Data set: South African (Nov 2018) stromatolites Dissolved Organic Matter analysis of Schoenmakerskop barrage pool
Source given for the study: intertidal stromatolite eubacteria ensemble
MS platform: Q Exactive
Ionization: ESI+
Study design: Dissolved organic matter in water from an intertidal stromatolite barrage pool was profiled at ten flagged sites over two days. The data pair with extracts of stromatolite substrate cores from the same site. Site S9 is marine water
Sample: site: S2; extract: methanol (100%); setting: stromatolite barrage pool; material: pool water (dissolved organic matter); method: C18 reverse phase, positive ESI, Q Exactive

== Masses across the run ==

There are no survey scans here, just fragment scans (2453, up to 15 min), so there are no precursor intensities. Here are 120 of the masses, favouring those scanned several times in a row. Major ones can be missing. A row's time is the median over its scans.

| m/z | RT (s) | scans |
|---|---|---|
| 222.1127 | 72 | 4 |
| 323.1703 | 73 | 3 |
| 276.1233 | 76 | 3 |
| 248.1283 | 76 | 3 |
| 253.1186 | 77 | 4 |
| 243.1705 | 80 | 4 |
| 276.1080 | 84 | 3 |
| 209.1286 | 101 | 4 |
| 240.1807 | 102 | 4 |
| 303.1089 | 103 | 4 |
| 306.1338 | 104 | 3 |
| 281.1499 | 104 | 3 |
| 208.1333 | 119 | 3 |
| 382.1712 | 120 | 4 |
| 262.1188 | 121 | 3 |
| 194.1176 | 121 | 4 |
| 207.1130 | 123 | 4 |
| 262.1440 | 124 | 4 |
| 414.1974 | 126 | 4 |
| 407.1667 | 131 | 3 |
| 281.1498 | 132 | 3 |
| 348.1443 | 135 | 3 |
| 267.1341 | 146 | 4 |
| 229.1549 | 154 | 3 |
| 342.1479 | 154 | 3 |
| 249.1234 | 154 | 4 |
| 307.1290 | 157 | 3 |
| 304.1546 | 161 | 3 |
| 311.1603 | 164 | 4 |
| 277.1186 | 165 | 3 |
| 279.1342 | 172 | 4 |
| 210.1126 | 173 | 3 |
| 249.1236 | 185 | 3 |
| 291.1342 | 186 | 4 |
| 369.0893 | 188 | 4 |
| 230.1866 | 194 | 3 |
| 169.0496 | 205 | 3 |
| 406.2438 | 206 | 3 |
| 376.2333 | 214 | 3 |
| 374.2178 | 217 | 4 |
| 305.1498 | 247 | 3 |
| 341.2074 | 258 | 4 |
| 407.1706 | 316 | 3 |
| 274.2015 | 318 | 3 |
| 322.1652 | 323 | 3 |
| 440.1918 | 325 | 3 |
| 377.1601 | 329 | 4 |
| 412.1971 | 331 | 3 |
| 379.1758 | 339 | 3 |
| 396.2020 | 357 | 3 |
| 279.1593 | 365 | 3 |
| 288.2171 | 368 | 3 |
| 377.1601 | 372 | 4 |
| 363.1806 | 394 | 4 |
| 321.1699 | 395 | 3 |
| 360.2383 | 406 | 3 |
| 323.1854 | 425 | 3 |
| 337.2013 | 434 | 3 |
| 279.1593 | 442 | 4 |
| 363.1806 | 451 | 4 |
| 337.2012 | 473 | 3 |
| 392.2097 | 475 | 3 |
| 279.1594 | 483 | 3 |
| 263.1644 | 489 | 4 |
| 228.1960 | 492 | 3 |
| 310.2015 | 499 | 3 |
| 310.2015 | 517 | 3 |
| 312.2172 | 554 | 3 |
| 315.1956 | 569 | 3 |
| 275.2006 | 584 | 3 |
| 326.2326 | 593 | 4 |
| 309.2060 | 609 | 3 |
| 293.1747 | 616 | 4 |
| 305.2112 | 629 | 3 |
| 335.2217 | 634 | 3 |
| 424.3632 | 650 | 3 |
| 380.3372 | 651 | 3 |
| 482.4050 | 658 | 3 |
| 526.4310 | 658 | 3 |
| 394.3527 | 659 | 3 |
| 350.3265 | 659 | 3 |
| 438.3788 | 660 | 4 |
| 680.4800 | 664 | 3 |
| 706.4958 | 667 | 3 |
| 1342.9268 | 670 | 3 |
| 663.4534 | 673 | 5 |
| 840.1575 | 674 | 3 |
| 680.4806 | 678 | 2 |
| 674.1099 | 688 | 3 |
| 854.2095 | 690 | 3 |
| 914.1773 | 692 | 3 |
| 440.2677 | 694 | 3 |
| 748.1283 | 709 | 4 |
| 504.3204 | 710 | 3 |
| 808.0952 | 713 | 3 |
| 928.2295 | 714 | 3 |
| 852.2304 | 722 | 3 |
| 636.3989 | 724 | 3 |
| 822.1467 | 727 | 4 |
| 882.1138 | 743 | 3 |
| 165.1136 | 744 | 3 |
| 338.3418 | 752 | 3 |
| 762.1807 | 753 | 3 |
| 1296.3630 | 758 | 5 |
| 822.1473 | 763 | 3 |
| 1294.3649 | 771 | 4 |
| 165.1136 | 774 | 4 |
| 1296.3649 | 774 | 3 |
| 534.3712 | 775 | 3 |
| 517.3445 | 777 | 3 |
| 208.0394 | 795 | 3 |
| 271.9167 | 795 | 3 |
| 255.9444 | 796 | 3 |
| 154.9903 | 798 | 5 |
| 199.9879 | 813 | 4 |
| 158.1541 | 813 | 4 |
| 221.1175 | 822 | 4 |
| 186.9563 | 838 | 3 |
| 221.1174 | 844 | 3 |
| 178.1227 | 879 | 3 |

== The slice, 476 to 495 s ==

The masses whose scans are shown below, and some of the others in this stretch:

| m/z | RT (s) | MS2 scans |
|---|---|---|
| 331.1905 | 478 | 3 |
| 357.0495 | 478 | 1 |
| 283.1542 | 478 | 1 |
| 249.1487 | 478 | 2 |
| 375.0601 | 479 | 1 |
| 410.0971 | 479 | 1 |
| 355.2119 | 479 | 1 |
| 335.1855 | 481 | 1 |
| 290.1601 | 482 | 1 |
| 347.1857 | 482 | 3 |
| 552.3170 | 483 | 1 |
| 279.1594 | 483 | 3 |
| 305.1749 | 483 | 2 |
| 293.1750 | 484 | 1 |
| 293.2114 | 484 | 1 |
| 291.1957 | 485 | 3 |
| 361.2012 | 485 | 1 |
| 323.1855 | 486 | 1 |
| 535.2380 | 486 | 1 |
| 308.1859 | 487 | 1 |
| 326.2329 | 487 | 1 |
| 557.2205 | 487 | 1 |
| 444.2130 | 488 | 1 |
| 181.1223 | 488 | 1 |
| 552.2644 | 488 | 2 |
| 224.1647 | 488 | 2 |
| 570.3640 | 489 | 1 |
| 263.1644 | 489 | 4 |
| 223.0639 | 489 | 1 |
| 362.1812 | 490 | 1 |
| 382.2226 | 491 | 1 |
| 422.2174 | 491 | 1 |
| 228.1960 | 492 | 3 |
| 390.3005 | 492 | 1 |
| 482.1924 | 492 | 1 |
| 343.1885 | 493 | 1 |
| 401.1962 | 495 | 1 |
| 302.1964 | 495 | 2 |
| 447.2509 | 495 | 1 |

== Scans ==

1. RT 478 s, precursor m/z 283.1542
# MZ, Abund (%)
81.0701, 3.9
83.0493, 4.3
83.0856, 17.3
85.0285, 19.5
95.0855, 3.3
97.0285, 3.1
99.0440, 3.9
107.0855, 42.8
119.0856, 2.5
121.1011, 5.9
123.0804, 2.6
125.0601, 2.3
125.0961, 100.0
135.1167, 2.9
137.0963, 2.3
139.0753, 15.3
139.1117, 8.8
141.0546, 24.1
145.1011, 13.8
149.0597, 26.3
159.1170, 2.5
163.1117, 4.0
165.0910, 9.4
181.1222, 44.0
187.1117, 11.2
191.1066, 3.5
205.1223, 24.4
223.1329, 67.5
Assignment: Ion C15H23O5+, likely [M+H]+ of C15H22O5; structure open.
Fragment ions:
  83.0493: C5H7O+
  83.0856: C6H11+
  85.0285: C4H5O2+
  107.0855: C8H11+
  125.0961: C8H13O+
  139.0753: C8H11O2+
  139.1117: C9H15O+
  141.0546: C7H9O3+
  145.1011: C11H13+
  149.0597: C9H9O2+
  165.0910: C10H13O2+
  181.1222: C11H17O2+
  187.1117: C13H15O+
  205.1223: C13H17O2+
  223.1329: C13H19O3+

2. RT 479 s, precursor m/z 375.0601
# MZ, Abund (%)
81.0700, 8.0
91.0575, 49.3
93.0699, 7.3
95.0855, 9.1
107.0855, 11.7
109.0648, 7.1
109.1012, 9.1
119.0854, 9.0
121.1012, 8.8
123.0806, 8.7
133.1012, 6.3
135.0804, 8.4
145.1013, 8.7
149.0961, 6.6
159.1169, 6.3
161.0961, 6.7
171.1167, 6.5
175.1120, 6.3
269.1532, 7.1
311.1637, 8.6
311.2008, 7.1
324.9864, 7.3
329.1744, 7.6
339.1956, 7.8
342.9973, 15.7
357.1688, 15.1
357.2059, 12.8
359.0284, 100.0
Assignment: By mass alone: 171.1167 C13H15+, 159.1169 C12H15+, 149.0961 C10H13O+, 145.1013 C11H13+, 135.0804 C9H11O+, 133.1012 C10H13+, 123.0806 C8H11O+, 119.0854 C9H11+, 109.1012 C8H13+, 109.0648 C7H9O+, 107.0855 C8H11+, 95.0855 C7H11+, 93.0699 C7H9+, 81.0700 C6H9+. No formula scored well. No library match.

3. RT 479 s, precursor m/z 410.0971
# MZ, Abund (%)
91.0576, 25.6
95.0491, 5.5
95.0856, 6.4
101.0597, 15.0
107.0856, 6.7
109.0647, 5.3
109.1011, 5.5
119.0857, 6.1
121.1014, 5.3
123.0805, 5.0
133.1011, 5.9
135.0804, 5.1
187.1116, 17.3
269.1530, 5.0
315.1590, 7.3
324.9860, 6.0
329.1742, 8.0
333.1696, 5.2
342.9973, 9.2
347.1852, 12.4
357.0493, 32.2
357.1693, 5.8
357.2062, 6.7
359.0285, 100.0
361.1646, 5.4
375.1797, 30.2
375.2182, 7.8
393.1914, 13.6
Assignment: By mass alone: 135.0804 C9H11O+, 133.1011 C10H13+, 123.0805 C8H11O+, 119.0857 C9H11+, 109.1011 C8H13+, 109.0647 C7H9O+, 107.0856 C8H11+, 101.0597 C5H9O2+, 95.0856 C7H11+, 95.0491 C6H7O+. No formula scored well. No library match.

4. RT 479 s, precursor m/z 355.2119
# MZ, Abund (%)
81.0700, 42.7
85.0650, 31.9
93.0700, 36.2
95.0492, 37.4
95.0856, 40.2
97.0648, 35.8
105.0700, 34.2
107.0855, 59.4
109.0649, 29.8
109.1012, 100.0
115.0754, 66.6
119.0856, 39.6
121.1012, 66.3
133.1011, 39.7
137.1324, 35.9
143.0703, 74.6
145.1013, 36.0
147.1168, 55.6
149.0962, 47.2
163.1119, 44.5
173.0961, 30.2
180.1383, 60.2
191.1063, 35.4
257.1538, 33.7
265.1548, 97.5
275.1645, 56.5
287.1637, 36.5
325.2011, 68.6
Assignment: Ion C19H31O6+, likely [M+H]+ of C19H30O6; structure open.
Fragment ions:
  81.0700: C6H9+
  85.0650: C5H9O+
  93.0700: C7H9+
  95.0492: C6H7O+
  95.0856: C7H11+
  97.0648: C6H9O+
  105.0700: C8H9+
  107.0855: C8H11+
  109.0649: C7H9O+
  109.1012: C8H13+
  115.0754: C6H11O2+
  119.0856: C9H11+
  133.1011: C10H13+
  137.1324: C10H17+
  143.0703: C7H11O3+
  145.1013: C11H13+
  147.1168: C11H15+
  149.0962: C10H13O+
  163.1119: C11H15O+
  173.0961: C12H13O+
  191.1063: C12H15O2+
  257.1538: C17H21O2+
  275.1645: C17H23O3+
  287.1637: C18H23O3+
  325.2011: C18H29O5+

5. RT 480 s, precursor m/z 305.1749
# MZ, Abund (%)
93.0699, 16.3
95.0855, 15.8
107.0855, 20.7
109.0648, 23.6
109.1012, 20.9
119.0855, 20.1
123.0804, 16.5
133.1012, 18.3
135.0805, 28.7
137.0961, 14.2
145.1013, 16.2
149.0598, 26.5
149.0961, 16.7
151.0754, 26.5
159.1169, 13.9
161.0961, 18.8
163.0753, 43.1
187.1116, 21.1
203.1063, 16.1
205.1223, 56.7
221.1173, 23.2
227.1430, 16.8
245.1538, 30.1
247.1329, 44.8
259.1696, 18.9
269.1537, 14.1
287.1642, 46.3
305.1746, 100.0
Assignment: Composition C18H25O4+; not identified further.
Fragment ions:
  93.0699: C7H9+
  95.0855: C7H11+
  107.0855: C8H11+
  109.0648: C7H9O+
  109.1012: C8H13+
  119.0855: C9H11+
  123.0804: C8H11O+
  133.1012: C10H13+
  135.0805: C9H11O+
  137.0961: C9H13O+
  145.1013: C11H13+
  149.0598: C9H9O2+
  149.0961: C10H13O+
  151.0754: C9H11O2+
  159.1169: C12H15+
  161.0961: C11H13O+
  163.0753: C10H11O2+
  187.1116: C13H15O+
  203.1063: C13H15O2+
  205.1223: C13H17O2+
  221.1173: C13H17O3+
  227.1430: C16H19O+
  245.1538: C16H21O2+
  247.1329: C15H19O3+
  259.1696: C17H23O2+
  269.1537: C18H21O2+
  287.1642: C18H23O3+
  305.1746: C18H25O4+ (precursor)

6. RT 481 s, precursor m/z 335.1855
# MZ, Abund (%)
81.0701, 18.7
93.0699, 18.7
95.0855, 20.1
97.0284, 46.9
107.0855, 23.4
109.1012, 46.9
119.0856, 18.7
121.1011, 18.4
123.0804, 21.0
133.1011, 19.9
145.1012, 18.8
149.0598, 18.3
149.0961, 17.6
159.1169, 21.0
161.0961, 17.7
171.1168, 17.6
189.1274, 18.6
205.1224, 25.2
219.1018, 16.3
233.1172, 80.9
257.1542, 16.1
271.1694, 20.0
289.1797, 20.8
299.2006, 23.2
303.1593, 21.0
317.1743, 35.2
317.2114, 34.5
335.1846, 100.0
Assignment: Composition C19H27O5+; not identified further.
Fragment ions:
  81.0701: C6H9+
  93.0699: C7H9+
  95.0855: C7H11+
  97.0284: C5H5O2+
  107.0855: C8H11+
  109.1012: C8H13+
  119.0856: C9H11+
  123.0804: C8H11O+
  133.1011: C10H13+
  145.1012: C11H13+
  149.0598: C9H9O2+
  149.0961: C10H13O+
  159.1169: C12H15+
  161.0961: C11H13O+
  171.1168: C13H15+
  189.1274: C13H17O+
  205.1224: C13H17O2+
  219.1018: C13H15O3+
  233.1172: C14H17O3+
  257.1542: C17H21O2+
  271.1694: C18H23O2+
  289.1797: C18H25O3+
  303.1593: C18H23O4+
  317.1743: C19H25O4+
  335.1846: C19H27O5+ (precursor)

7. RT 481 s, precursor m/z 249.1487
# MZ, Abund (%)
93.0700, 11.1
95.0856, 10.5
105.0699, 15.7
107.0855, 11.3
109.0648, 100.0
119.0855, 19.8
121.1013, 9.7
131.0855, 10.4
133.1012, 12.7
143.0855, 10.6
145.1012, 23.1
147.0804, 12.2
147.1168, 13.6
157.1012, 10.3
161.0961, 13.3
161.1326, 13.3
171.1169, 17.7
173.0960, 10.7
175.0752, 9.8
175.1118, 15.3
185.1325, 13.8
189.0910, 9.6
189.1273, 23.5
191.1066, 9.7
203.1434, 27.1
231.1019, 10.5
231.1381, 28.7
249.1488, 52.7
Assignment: Ion C15H21O3+, likely [M+H]+ of C15H20O3; structure open. Class: Prenol lipids.
Fragment ions:
  93.0700: C7H9+
  95.0856: C7H11+
  105.0699: C8H9+
  107.0855: C8H11+
  109.0648: C7H9O+
  119.0855: C9H11+
  131.0855: C10H11+
  133.1012: C10H13+
  143.0855: C11H11+
  145.1012: C11H13+
  147.0804: C10H11O+
  147.1168: C11H15+
  157.1012: C12H13+
  161.0961: C11H13O+
  161.1326: C12H17+
  171.1169: C13H15+
  173.0960: C12H13O+
  175.0752: C11H11O2+
  175.1118: C12H15O+
  185.1325: C14H17+
  189.0910: C12H13O2+
  189.1273: C13H17O+
  191.1066: C12H15O2+
  203.1434: C14H19O+
  231.1381: C15H19O2+
  249.1488: C15H21O3+ (precursor)

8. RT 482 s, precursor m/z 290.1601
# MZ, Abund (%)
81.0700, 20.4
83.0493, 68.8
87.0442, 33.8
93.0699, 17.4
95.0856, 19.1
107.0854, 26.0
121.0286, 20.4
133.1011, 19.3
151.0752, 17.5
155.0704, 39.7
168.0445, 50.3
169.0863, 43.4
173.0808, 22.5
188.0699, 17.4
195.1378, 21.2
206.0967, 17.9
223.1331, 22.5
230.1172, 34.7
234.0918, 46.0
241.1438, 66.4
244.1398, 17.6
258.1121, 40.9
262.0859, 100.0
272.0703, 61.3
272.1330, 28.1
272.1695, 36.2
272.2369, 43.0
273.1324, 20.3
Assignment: Composition C13H24NO6+; not identified further. A better scan would help confirm this.

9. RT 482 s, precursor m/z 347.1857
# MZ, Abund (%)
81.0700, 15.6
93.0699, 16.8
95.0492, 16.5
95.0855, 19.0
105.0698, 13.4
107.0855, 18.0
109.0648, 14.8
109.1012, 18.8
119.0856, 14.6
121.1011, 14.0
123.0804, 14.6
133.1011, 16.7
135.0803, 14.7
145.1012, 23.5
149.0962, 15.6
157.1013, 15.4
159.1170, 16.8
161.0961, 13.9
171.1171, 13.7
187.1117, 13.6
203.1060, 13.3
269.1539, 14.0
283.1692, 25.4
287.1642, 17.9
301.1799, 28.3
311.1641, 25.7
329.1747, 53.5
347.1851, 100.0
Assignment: Composition C20H27O5+; not identified further.
Fragment ions:
  81.0700: C6H9+
  93.0699: C7H9+
  95.0492: C6H7O+
  95.0855: C7H11+
  105.0698: C8H9+
  107.0855: C8H11+
  109.0648: C7H9O+
  109.1012: C8H13+
  119.0856: C9H11+
  123.0804: C8H11O+
  133.1011: C10H13+
  135.0803: C9H11O+
  145.1012: C11H13+
  149.0962: C10H13O+
  157.1013: C12H13+
  159.1170: C12H15+
  161.0961: C11H13O+
  171.1171: C13H15+
  187.1117: C13H15O+
  203.1060: C13H15O2+
  269.1539: C18H21O2+
  283.1692: C19H23O2+
  287.1642: C18H23O3+
  301.1799: C19H25O3+
  311.1641: C20H23O3+
  329.1747: C20H25O4+
  347.1851: C20H27O5+ (precursor)

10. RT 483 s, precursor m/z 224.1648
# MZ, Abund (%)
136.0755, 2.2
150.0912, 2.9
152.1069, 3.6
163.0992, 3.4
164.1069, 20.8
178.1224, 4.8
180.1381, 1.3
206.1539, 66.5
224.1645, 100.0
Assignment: Ion C13H22NO2+, likely [M+H]+ of C13H21NO2; structure open.
Fragment ions:
  150.0912: C9H12NO+
  152.1069: C9H14NO+
  164.1069: C10H14NO+
  178.1224: C11H16NO+
  206.1539: C13H20NO+
  224.1645: C13H22NO2+ (precursor)

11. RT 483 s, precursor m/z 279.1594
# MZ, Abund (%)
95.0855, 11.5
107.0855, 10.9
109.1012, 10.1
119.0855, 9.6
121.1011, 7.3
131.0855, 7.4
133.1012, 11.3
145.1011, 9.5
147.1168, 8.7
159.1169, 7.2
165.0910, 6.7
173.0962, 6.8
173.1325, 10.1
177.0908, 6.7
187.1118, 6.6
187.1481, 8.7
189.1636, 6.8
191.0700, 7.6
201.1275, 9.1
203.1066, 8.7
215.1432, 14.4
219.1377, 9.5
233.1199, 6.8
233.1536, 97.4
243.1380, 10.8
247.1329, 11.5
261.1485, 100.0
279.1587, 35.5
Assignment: Ion C16H23O4+, likely [M+H]+ of C16H22O4; structure open.
Fragment ions:
  95.0855: C7H11+
  107.0855: C8H11+
  109.1012: C8H13+
  119.0855: C9H11+
  131.0855: C10H11+
  133.1012: C10H13+
  145.1011: C11H13+
  147.1168: C11H15+
  159.1169: C12H15+
  165.0910: C10H13O2+
  173.0962: C12H13O+
  173.1325: C13H17+
  177.0908: C11H13O2+
  187.1118: C13H15O+
  187.1481: C14H19+
  189.1636: C14H21+
  191.0700: C11H11O3+
  201.1275: C14H17O+
  203.1066: C13H15O2+
  215.1432: C15H19O+
  219.1377: C14H19O2+
  233.1536: C15H21O2+
  243.1380: C16H19O2+
  247.1329: C15H19O3+
  261.1485: C16H21O3+
  279.1587: C16H23O4+ (precursor)

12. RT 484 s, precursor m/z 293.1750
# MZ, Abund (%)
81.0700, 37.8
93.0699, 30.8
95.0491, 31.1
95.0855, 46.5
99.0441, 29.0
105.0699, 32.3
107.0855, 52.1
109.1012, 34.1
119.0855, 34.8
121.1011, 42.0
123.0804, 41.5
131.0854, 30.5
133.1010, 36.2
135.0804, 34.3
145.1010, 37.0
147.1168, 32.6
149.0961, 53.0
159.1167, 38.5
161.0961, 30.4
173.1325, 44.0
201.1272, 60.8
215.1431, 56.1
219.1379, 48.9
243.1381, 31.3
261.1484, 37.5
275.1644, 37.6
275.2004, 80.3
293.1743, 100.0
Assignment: Composition C17H25O4+; not identified further.
Fragment ions:
  81.0700: C6H9+
  93.0699: C7H9+
  95.0491: C6H7O+
  95.0855: C7H11+
  99.0441: C5H7O2+
  105.0699: C8H9+
  107.0855: C8H11+
  109.1012: C8H13+
  119.0855: C9H11+
  123.0804: C8H11O+
  131.0854: C10H11+
  133.1010: C10H13+
  135.0804: C9H11O+
  145.1010: C11H13+
  147.1168: C11H15+
  149.0961: C10H13O+
  159.1167: C12H15+
  161.0961: C11H13O+
  173.1325: C13H17+
  201.1272: C14H17O+
  215.1431: C15H19O+
  219.1379: C14H19O2+
  243.1381: C16H19O2+
  261.1484: C16H21O3+
  275.1644: C17H23O3+
  293.1743: C17H25O4+ (precursor)

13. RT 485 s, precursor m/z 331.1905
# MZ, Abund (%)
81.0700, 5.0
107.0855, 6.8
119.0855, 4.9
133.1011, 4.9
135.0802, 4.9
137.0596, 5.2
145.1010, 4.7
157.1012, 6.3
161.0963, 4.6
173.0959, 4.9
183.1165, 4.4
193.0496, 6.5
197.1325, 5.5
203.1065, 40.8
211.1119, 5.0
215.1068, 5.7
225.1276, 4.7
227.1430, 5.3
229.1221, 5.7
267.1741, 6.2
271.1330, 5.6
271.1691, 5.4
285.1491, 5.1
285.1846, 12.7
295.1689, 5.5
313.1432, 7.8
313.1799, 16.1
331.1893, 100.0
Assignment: Composition C20H27O4+; not identified further.
Fragment ions:
  81.0700: C6H9+
  107.0855: C8H11+
  119.0855: C9H11+
  133.1011: C10H13+
  135.0802: C9H11O+
  137.0596: C8H9O2+
  145.1010: C11H13+
  157.1012: C12H13+
  161.0963: C11H13O+
  173.0959: C12H13O+
  183.1165: C14H15+
  193.0496: C10H9O4+
  197.1325: C15H17+
  203.1065: C13H15O2+
  211.1119: C15H15O+
  215.1068: C14H15O2+
  225.1276: C16H17O+
  227.1430: C16H19O+
  229.1221: C15H17O2+
  267.1741: C19H23O+
  271.1330: C17H19O3+
  271.1691: C18H23O2+
  285.1491: C18H21O3+
  285.1846: C19H25O2+
  295.1689: C20H23O2+
  313.1799: C20H25O3+
  331.1893: C20H27O4+ (precursor)

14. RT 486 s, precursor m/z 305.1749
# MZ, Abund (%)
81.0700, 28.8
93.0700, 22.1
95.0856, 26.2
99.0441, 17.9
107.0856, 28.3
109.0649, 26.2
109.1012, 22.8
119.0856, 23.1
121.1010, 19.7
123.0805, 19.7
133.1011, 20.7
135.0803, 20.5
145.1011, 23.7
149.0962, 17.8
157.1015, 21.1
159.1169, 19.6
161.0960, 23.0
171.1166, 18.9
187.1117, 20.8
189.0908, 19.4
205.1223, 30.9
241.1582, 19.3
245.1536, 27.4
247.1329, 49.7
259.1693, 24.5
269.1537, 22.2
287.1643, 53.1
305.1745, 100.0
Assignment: Composition C18H25O4+; not identified further.
Fragment ions:
  81.0700: C6H9+
  93.0700: C7H9+
  95.0856: C7H11+
  99.0441: C5H7O2+
  107.0856: C8H11+
  109.0649: C7H9O+
  109.1012: C8H13+
  119.0856: C9H11+
  123.0805: C8H11O+
  133.1011: C10H13+
  135.0803: C9H11O+
  145.1011: C11H13+
  149.0962: C10H13O+
  157.1015: C12H13+
  159.1169: C12H15+
  161.0960: C11H13O+
  171.1166: C13H15+
  187.1117: C13H15O+
  189.0908: C12H13O2+
  205.1223: C13H17O2+
  241.1582: C17H21O+
  245.1536: C16H21O2+
  247.1329: C15H19O3+
  259.1693: C17H23O2+
  269.1537: C18H21O2+
  287.1643: C18H23O3+
  305.1745: C18H25O4+ (precursor)

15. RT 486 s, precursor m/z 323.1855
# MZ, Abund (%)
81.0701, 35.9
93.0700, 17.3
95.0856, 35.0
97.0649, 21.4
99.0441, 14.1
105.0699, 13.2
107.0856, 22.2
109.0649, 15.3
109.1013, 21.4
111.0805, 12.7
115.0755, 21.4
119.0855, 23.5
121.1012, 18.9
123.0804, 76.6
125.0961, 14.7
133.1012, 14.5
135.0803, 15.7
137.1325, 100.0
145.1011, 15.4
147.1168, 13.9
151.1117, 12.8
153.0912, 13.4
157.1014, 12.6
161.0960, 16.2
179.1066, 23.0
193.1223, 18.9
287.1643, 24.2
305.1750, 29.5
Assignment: Composition C18H27O5+; not identified further.
Fragment ions:
  81.0701: C6H9+
  93.0700: C7H9+
  95.0856: C7H11+
  97.0649: C6H9O+
  99.0441: C5H7O2+
  105.0699: C8H9+
  107.0856: C8H11+
  109.0649: C7H9O+
  109.1013: C8H13+
  111.0805: C7H11O+
  115.0755: C6H11O2+
  119.0855: C9H11+
  123.0804: C8H11O+
  125.0961: C8H13O+
  133.1012: C10H13+
  135.0803: C9H11O+
  137.1325: C10H17+
  145.1011: C11H13+
  147.1168: C11H15+
  151.1117: C10H15O+
  153.0912: C9H13O2+
  157.1014: C12H13+
  161.0960: C11H13O+
  179.1066: C11H15O2+
  193.1223: C12H17O2+
  287.1643: C18H23O3+
  305.1750: C18H25O4+

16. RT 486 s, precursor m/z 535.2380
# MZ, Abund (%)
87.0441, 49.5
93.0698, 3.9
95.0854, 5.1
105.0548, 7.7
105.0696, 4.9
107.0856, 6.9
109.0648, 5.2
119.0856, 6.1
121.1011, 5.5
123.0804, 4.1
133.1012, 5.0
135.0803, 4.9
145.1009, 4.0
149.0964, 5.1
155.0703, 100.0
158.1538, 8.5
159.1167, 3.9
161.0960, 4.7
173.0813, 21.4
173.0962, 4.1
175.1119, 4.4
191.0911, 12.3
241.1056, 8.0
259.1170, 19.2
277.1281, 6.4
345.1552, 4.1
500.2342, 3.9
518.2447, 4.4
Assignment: [M+H]+ of C24H38O13, probably CC(O)CC(=O)OC(C)CC(=O)OC(C)CC(=O)OC(C)CC(=O)OC(C)CC(=O)OC(C)CC(=O)O. Class: Carboxylic acids and derivatives.
Fragment ions:
  87.0441: C4H7O2+
  95.0854: C7H11+
  105.0548: C4H9O3+
  105.0696: C8H9+
  107.0856: C8H11+
  109.0648: C7H9O+
  119.0856: C9H11+
  123.0804: C8H11O+
  133.1012: C10H13+
  135.0803: C9H11O+
  149.0964: C10H13O+
  155.0703: C8H11O3+
  161.0960: C11H13O+
  173.0813: C8H13O4+
  173.0962: C12H13O+
  175.1119: C12H15O+
  191.0911: C8H15O5+
  259.1170: C12H19O6+
  277.1281: C12H21O7+
  345.1552: C16H25O8+
Possible structures for C24H38O13 [M+H]+ (probability):
  CC(O)CC(=O)OC(C)CC(=O)OC(C)CC(=O)OC(C)CC(=O)OC(C)CC(=O)OC(C)CC(=O)O, p=0.71
  none of these, p=0.29

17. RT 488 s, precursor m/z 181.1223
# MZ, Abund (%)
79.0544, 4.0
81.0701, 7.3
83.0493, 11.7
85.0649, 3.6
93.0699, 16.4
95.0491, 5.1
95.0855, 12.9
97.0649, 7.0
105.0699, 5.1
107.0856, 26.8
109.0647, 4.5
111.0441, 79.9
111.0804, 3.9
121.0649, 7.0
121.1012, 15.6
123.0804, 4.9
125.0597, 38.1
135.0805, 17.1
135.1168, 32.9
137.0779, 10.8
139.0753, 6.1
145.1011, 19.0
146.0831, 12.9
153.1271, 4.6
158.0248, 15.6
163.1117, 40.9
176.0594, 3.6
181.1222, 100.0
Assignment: Ion C11H17O2+, likely [M+H]+ of C11H16O2; structure open.
Fragment ions:
  79.0544: C6H7+
  81.0701: C6H9+
  83.0493: C5H7O+
  85.0649: C5H9O+
  93.0699: C7H9+
  95.0491: C6H7O+
  95.0855: C7H11+
  97.0649: C6H9O+
  105.0699: C8H9+
  107.0856: C8H11+
  109.0647: C7H9O+
  111.0441: C6H7O2+
  111.0804: C7H11O+
  121.0649: C8H9O+
  123.0804: C8H11O+
  125.0597: C7H9O2+
  135.0805: C9H11O+
  135.1168: C10H15+
  139.0753: C8H11O2+
  145.1011: C11H13+
  153.1271: C10H17O+
  163.1117: C11H15O+
  181.1222: C11H17O2+ (precursor)

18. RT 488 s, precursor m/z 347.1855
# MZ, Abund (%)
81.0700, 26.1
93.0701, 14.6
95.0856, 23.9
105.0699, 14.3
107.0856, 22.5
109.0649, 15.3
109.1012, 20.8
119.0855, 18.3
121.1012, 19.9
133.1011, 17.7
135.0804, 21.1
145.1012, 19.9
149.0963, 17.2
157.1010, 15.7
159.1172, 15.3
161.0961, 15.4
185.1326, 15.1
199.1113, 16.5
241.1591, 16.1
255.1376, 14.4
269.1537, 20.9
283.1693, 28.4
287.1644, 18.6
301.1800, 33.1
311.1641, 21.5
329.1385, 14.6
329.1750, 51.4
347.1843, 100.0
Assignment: Composition C20H27O5+; not identified further.
Fragment ions:
  81.0700: C6H9+
  93.0701: C7H9+
  95.0856: C7H11+
  105.0699: C8H9+
  107.0856: C8H11+
  109.0649: C7H9O+
  109.1012: C8H13+
  119.0855: C9H11+
  133.1011: C10H13+
  135.0804: C9H11O+
  145.1012: C11H13+
  149.0963: C10H13O+
  157.1010: C12H13+
  159.1172: C12H15+
  161.0961: C11H13O+
  185.1326: C14H17+
  199.1113: C14H15O+
  241.1591: C17H21O+
  255.1376: C17H19O2+
  269.1537: C18H21O2+
  283.1693: C19H23O2+
  287.1644: C18H23O3+
  301.1800: C19H25O3+
  311.1641: C20H23O3+
  329.1750: C20H25O4+
  347.1843: C20H27O5+ (precursor)

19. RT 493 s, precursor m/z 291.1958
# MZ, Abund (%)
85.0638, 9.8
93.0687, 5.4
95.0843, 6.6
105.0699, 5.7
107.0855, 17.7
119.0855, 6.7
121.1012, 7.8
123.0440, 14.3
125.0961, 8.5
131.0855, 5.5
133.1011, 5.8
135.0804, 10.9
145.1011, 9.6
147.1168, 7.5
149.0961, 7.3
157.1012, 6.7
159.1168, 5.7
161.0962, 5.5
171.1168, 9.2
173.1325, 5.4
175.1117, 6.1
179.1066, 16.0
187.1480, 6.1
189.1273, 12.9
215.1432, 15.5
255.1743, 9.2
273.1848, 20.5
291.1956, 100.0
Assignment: Level 3: related to the [M+H]+ ion of nandrolone, CC12CCC3C4=C(CCC3C1CCC2O)CC(=O)CC4, with +O (+15.9949 Da). So [M+H]+ of C18H26O3. The scaffold is a hypothesis.
Fragment ions:
  105.0699: C8H9+
  107.0855: C8H11+
  119.0855: C9H11+
  123.0440: C7H7O2+
  125.0961: C8H13O+
  131.0855: C10H11+
  133.1011: C10H13+
  135.0804: C9H11O+
  145.1011: C11H13+
  147.1168: C11H15+
  149.0961: C10H13O+
  157.1012: C12H13+
  159.1168: C12H15+
  161.0962: C11H13O+
  171.1168: C13H15+
  175.1117: C12H15O+
  179.1066: C11H15O2+
  187.1480: C14H19+
  215.1432: C15H19O+
  255.1743: C18H23O+
  273.1848: C18H25O2+
  291.1956: C18H27O3+ (precursor)

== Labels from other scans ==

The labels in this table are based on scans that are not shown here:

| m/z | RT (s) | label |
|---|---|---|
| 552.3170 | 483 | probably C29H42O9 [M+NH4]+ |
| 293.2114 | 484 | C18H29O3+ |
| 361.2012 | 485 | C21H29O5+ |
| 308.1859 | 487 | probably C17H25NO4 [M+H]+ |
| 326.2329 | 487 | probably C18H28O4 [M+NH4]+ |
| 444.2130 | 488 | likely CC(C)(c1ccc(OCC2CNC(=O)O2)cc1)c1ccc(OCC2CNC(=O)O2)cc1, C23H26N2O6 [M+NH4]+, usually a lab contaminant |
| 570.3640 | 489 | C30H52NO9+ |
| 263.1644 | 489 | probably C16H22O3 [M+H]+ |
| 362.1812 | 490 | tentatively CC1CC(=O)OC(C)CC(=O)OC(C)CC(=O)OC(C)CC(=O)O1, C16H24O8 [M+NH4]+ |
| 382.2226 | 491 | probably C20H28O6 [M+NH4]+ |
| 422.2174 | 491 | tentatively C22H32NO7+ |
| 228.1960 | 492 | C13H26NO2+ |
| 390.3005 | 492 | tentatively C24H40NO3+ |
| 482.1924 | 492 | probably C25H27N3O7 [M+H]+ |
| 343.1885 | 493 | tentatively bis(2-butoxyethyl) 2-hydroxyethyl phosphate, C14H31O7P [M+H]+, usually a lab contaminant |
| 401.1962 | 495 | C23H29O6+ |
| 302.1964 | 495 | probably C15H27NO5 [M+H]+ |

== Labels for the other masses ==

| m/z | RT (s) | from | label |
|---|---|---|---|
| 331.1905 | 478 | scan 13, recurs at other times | C20H27O4+ (perhaps background, or a peak's tail) |
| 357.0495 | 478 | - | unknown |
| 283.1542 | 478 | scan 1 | probably C15H22O5 [M+H]+ |
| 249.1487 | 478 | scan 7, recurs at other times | probably C15H20O3 [M+H]+ (perhaps background, or a peak's tail) |
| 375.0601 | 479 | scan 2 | unknown |
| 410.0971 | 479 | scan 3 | unknown |
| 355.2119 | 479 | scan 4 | probably C19H30O6 [M+H]+ |
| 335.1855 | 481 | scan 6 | C19H27O5+ |
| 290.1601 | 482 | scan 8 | probably C13H24NO6+ |
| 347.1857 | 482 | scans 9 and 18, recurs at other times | C20H27O5+ (perhaps background, or a peak's tail) |
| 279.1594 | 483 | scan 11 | probably C16H22O4 [M+H]+ |
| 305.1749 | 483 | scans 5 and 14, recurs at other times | C18H25O4+ (perhaps background, or a peak's tail) |
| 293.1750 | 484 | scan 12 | C17H25O4+ |
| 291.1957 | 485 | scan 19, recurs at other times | probably C18H26O3 [M+H]+ (perhaps background, or a peak's tail) |
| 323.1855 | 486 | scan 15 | C18H27O5+ |
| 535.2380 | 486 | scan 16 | likely CC(O)CC(=O)OC(C)CC(=O)OC(C)CC(=O)OC(C)CC(=O)OC(C)CC(=O)OC(C)CC(=O)O, C24H38O13 [M+H]+, usually a lab contaminant |
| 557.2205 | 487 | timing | probably [M+Na]+ of the molecule that gives 535.2380 (C24H38O13), usually a lab contaminant |
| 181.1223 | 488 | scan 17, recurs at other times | probably C11H16O2 [M+H]+ (perhaps background, or a peak's tail) |
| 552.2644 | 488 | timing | probably [M+NH4]+ of the molecule that gives 535.2380 (C24H38O13), usually a lab contaminant |
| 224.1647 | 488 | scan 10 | probably C13H21NO2 [M+H]+ |
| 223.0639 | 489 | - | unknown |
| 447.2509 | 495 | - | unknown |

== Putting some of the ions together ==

- At 486 s, 3 masses probably come from one molecule, likely CC(O)CC(=O)OC(C)CC(=O)OC(C)CC(=O)OC(C)CC(=O)OC(C)CC(=O)OC(C)CC(=O)O (C24H38O13), usually a lab contaminant: 535.2380 [M+H]+, 557.2205 [M+Na]+ and 552.2644 [M+NH4]+.